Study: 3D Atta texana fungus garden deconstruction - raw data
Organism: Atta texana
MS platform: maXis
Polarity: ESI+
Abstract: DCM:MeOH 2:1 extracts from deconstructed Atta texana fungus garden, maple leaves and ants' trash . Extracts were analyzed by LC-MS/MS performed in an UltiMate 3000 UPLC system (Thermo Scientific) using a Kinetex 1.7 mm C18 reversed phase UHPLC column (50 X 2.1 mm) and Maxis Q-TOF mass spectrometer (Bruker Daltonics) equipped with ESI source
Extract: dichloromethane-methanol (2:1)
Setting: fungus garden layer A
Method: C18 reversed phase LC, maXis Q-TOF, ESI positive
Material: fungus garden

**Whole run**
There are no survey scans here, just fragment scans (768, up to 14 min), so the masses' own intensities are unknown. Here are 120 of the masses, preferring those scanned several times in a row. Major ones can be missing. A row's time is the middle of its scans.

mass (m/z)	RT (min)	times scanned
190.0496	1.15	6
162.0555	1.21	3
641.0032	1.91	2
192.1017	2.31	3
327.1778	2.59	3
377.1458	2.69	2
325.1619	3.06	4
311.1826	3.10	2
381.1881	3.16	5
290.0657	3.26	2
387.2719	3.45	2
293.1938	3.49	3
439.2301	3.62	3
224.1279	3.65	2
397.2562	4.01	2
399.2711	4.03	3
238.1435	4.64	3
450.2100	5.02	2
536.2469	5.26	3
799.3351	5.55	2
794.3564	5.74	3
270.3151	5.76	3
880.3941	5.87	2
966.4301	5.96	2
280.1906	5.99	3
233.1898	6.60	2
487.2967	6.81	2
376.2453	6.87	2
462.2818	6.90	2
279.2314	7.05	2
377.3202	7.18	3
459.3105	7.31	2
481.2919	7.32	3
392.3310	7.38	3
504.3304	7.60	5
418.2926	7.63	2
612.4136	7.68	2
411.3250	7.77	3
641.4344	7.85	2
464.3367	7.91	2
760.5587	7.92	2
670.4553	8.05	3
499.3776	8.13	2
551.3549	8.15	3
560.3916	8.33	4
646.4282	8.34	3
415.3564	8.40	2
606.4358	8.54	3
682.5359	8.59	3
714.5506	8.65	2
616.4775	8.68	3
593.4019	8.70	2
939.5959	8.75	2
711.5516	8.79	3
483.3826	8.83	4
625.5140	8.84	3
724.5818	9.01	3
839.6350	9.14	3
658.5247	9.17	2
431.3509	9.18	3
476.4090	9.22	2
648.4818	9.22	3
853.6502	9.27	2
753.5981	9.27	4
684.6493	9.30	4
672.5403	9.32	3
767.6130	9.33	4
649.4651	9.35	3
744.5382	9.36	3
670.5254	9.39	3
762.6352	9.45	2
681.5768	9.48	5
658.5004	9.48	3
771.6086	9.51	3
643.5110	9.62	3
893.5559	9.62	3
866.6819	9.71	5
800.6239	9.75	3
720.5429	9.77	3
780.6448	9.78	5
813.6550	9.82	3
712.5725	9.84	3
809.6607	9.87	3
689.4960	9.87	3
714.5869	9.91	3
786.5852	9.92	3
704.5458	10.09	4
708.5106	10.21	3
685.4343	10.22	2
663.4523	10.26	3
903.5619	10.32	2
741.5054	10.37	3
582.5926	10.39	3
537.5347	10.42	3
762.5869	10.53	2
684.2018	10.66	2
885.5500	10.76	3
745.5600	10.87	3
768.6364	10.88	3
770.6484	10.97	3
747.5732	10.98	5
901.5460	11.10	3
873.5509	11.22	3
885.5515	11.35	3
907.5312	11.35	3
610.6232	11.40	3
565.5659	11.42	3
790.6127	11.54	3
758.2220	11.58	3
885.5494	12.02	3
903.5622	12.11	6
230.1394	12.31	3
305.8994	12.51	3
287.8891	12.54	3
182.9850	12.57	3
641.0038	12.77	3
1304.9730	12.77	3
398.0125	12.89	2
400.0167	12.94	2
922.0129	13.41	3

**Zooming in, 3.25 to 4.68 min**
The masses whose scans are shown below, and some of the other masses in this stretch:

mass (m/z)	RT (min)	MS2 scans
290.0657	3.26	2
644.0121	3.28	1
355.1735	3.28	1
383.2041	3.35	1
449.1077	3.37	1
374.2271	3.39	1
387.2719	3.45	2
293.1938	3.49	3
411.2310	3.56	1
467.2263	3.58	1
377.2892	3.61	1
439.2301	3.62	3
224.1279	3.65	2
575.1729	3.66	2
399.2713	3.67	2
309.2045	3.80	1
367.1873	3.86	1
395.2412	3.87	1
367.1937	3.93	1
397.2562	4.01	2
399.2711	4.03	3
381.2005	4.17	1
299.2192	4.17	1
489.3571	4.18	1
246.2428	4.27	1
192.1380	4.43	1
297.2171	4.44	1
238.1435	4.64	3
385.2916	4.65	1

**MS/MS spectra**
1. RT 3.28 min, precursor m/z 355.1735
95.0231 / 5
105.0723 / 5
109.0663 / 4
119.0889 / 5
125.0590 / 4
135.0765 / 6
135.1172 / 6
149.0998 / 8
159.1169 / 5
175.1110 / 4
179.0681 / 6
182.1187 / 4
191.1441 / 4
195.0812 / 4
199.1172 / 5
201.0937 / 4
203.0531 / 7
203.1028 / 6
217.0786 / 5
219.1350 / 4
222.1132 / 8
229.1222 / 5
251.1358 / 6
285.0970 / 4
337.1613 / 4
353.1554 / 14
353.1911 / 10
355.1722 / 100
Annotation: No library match. No formula scored well. Mass differences fit C6H12O6 to 175.1110. Small ions: 159.1169 C12H15+, 135.1172 C10H15+, 95.0231 C4H3N2O+.

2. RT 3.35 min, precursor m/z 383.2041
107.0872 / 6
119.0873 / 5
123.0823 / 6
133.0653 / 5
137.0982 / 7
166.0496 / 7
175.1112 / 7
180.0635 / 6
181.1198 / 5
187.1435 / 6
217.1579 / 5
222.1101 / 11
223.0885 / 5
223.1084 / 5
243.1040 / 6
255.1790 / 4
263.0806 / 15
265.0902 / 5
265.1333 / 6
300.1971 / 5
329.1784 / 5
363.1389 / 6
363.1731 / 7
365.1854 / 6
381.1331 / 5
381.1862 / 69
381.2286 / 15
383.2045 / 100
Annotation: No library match. No formula scored well.

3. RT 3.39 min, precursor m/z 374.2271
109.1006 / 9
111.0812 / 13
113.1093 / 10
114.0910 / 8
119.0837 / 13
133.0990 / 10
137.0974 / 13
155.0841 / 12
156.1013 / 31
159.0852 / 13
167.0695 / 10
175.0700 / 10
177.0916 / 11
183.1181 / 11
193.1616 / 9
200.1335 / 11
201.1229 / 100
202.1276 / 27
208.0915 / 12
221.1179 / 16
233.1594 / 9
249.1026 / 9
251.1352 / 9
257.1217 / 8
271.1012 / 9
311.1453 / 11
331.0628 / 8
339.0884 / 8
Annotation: Best ion formula, uncertain: C17H32N3O6+. This scan alone may not settle the call.
Assigned peaks: m/z 109.1006 C8H13+; m/z 111.0812 C7H11O+; m/z 114.0910 C6H12NO+; m/z 156.1013 C8H14NO2+; m/z 167.0695 C9H11O3+; m/z 177.0916 C11H13O2+; m/z 201.1229 C9H17N2O3+; m/z 208.0915 C6H14N3O5+

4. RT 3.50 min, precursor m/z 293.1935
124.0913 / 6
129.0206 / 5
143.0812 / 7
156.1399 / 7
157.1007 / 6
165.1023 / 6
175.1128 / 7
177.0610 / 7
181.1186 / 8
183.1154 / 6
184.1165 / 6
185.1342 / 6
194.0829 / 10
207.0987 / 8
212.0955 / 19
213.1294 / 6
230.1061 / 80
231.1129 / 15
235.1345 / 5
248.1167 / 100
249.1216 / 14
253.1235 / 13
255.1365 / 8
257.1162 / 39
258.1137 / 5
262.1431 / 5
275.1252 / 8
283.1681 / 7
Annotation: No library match. No formula scored well. Small ions: 143.0812 C6H11N2O2+.

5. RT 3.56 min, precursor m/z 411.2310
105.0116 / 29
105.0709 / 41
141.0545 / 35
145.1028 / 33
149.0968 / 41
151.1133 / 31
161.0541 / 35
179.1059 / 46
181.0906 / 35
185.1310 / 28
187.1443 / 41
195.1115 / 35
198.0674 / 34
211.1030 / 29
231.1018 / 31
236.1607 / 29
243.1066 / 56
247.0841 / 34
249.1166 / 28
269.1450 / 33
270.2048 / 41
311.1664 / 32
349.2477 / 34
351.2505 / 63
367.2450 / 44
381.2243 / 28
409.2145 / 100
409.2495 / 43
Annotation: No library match. No formula scored well. Small ions: 149.0968 C10H13O+, 141.0545 C7H9O3+.

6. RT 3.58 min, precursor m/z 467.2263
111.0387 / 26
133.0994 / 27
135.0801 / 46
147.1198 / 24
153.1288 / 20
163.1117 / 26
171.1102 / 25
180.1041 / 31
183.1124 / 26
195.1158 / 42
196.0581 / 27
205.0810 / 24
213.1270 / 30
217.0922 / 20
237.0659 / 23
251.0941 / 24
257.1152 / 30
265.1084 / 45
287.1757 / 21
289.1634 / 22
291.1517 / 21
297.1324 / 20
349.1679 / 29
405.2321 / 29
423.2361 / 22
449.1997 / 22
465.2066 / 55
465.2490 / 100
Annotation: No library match. No formula scored well. Mass differences fit CO2 to 423.2361. Small ions: 163.1117 C11H15O+.

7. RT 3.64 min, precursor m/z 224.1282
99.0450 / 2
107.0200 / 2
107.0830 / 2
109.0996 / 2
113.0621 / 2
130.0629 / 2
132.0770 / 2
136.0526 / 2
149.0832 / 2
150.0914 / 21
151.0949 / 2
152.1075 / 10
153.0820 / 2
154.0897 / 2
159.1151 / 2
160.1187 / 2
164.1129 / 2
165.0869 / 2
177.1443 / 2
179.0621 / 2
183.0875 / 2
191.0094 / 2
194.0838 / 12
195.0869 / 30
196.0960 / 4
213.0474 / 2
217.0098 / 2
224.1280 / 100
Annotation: Best ion formula, uncertain: C12H18NO3+. This scan alone may not settle the call.

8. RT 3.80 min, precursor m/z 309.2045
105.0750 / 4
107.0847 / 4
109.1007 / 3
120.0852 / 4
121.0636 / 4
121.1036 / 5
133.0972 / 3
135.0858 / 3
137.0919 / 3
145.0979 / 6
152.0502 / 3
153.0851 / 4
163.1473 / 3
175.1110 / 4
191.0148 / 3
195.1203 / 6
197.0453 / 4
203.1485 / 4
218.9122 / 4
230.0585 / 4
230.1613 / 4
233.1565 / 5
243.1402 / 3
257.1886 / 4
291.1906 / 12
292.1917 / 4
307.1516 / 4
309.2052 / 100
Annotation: Best ion formula, uncertain: C18H29O4+. This scan alone may not settle the call.

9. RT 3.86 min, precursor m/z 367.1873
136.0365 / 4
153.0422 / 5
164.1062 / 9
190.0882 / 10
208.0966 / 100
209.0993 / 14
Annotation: Ion C18H27N2O6+, likely [M+H]+ of C18H26N2O6; structure open. This scan alone may not settle the call.
Assigned peaks: m/z 164.1062 C10H14NO+; m/z 208.0966 C11H14NO3+

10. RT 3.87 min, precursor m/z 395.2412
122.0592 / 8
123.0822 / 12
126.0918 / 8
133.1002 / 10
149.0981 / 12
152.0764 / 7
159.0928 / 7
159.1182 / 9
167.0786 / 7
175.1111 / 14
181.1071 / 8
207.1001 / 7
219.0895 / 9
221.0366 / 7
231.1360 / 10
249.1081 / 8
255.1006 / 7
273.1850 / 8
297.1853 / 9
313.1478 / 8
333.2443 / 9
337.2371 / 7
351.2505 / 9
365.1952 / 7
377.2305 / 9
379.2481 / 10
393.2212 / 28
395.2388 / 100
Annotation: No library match. No formula scored well. Mass differences fit H2O to 377.2305, CO2 to 351.2505. Small ions: 133.1002 C10H13+, 126.0918 C7H12NO+.

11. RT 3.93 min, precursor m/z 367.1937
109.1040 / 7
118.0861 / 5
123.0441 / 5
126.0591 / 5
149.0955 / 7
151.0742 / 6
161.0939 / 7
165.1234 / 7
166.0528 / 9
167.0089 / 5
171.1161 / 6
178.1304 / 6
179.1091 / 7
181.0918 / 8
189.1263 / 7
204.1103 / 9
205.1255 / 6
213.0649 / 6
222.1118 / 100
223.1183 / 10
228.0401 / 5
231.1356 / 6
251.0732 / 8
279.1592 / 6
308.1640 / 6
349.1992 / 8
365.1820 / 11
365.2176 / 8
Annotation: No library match. No formula scored well. Small ions: 171.1161 C13H15+, 165.1234 C6H17N2O3+, 123.0441 C7H7O2+, 118.0861 C5H12NO2+.

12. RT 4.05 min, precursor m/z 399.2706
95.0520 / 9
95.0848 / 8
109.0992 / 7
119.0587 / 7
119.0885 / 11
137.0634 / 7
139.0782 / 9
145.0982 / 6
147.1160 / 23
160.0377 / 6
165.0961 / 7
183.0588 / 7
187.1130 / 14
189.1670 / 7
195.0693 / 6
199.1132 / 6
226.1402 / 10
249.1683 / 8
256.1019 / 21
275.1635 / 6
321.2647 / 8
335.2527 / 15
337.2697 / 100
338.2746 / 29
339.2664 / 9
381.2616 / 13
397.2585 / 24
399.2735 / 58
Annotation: Best ion formula, uncertain: C20H40NaO6+. This scan alone may not settle the call.
Assigned peaks: m/z 95.0848 C7H11+; m/z 147.1160 C11H15+; m/z 249.1683 C12H25O5+; m/z 321.2647 C17H37O5+; m/z 337.2697 C19H38NaO3+; m/z 381.2616 C20H38NaO5+; m/z 399.2735 precursor

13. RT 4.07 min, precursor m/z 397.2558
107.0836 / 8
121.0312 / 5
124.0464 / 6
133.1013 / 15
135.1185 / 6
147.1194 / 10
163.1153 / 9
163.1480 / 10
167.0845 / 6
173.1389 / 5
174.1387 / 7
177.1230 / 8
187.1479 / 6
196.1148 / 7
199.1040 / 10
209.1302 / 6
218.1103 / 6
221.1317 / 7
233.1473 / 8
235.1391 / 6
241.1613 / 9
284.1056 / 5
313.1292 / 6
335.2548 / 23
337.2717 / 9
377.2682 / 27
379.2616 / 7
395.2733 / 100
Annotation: Best ion formula, uncertain: C22H37O6+. This scan alone may not settle the call. Some main peaks are unassigned, so the spectrum may be mixed.

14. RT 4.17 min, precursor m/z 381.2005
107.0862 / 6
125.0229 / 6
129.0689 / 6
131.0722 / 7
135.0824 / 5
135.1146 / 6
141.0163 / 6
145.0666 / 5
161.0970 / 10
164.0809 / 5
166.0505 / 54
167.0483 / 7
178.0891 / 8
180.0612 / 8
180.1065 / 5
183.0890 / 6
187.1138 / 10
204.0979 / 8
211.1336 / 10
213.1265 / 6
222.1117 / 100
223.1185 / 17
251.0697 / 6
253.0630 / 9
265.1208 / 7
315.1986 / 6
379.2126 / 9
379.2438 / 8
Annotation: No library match. No formula scored well. Small ions: 129.0689 C10H9+, 107.0862 C8H11+.

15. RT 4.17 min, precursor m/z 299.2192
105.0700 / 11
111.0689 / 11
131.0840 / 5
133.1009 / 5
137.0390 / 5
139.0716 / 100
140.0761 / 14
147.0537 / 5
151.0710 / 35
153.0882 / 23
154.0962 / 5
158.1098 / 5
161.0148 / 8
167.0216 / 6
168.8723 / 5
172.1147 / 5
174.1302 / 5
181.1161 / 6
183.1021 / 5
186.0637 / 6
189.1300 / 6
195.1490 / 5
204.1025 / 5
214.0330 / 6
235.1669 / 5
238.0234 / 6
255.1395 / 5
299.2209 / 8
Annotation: Ion C13H27N6O2+, likely [M+H]+ of C13H26N6O2; structure open. This scan alone may not settle the call.
Possible structures for C13H26N6O2 [M+H]+ (probability): 2-N,4-N-bis(butoxymethyl)-1,3,5-triazine-2,4,6-triamine, CCCCOCNc1nc(N)nc(NCOCCCC)n1, p=0.34; 2-N,2-N-bis(butoxymethyl)-1,3,5-triazine-2,4,6-triamine, CCCCOCN(COCCCC)c1nc(N)nc(N)n1, p=0.18; none of these, p=0.48
Assigned peaks: m/z 105.0700 C8H9+; m/z 195.1490 C11H19N2O+; m/z 235.1669 C11H19N6+; m/z 299.2209 precursor

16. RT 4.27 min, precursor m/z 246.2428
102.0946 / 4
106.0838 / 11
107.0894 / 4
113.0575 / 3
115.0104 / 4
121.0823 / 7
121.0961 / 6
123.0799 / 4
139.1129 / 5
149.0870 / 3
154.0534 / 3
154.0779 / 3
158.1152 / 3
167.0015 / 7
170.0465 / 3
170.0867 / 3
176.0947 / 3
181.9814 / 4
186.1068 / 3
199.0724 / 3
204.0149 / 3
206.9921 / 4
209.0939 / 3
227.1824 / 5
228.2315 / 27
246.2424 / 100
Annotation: Composition C14H32NO2+; not identified further.

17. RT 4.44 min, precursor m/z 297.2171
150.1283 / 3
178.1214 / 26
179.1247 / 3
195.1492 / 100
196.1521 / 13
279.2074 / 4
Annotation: Ion C16H29N2O3+, likely [M+H]+ of C16H28N2O3; structure open. This scan alone may not settle the call.
Assigned peaks: m/z 195.1492 C11H19N2O+

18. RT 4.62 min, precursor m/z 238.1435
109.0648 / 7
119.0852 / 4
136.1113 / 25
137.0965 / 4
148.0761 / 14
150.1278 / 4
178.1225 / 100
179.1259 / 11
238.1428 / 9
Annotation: Ion C13H20NO3+, likely [M+H]+ of C13H19NO3; structure open.
Assigned peaks: m/z 109.0648 C7H9O+; m/z 136.1113 C9H14N+; m/z 148.0761 C9H10NO+; m/z 178.1225 C11H16NO+; m/z 238.1428 precursor

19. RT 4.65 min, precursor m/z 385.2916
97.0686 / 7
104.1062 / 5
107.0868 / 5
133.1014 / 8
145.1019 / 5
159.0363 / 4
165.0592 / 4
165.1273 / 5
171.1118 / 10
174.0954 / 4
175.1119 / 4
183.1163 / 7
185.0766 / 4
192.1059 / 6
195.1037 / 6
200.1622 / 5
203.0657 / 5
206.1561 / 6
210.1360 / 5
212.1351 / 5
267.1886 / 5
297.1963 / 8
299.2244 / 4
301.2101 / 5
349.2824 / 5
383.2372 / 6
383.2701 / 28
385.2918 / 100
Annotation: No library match. No formula scored well. Small ions: 165.1273 C11H17O+, 145.1019 C11H13+, 133.1014 C10H13+, 104.1062 C5H14NO+. Possible markers: 104.1062 (choline).

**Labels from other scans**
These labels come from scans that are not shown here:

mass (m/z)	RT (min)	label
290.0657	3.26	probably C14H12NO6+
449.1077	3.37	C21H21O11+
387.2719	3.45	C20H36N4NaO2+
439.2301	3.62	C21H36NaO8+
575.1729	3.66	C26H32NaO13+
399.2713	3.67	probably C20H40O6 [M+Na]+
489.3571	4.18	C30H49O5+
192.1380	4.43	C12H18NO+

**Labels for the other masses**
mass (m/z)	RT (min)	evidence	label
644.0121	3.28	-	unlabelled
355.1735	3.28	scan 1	unlabelled
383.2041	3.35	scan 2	unlabelled
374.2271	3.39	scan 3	tentatively C17H32N3O6+
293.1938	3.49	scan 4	unlabelled
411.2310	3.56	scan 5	unlabelled
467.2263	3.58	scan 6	unlabelled
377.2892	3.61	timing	probably [M+H]+ of the molecule that gives 399.2713 (C20H40O6)
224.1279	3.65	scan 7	tentatively C12H18NO3+
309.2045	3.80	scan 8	tentatively C18H29O4+
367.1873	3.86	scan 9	probably C18H26N2O6 [M+H]+
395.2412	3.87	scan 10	unlabelled
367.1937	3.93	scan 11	unlabelled
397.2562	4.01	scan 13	tentatively C22H37O6+ (the spectrum may be mixed)
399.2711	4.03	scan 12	tentatively C20H40NaO6+
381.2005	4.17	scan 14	unlabelled
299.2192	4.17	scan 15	probably C13H26N6O2 [M+H]+
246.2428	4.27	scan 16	probably C14H32NO2+
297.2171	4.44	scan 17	probably C16H28N2O3 [M+H]+
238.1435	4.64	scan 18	probably C13H19NO3 [M+H]+
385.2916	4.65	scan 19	unlabelled

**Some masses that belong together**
- At 3.67 min, 2 masses probably come from one molecule, C20H40O6: 399.2713 [M+Na]+ and 377.2892 [M+H]+.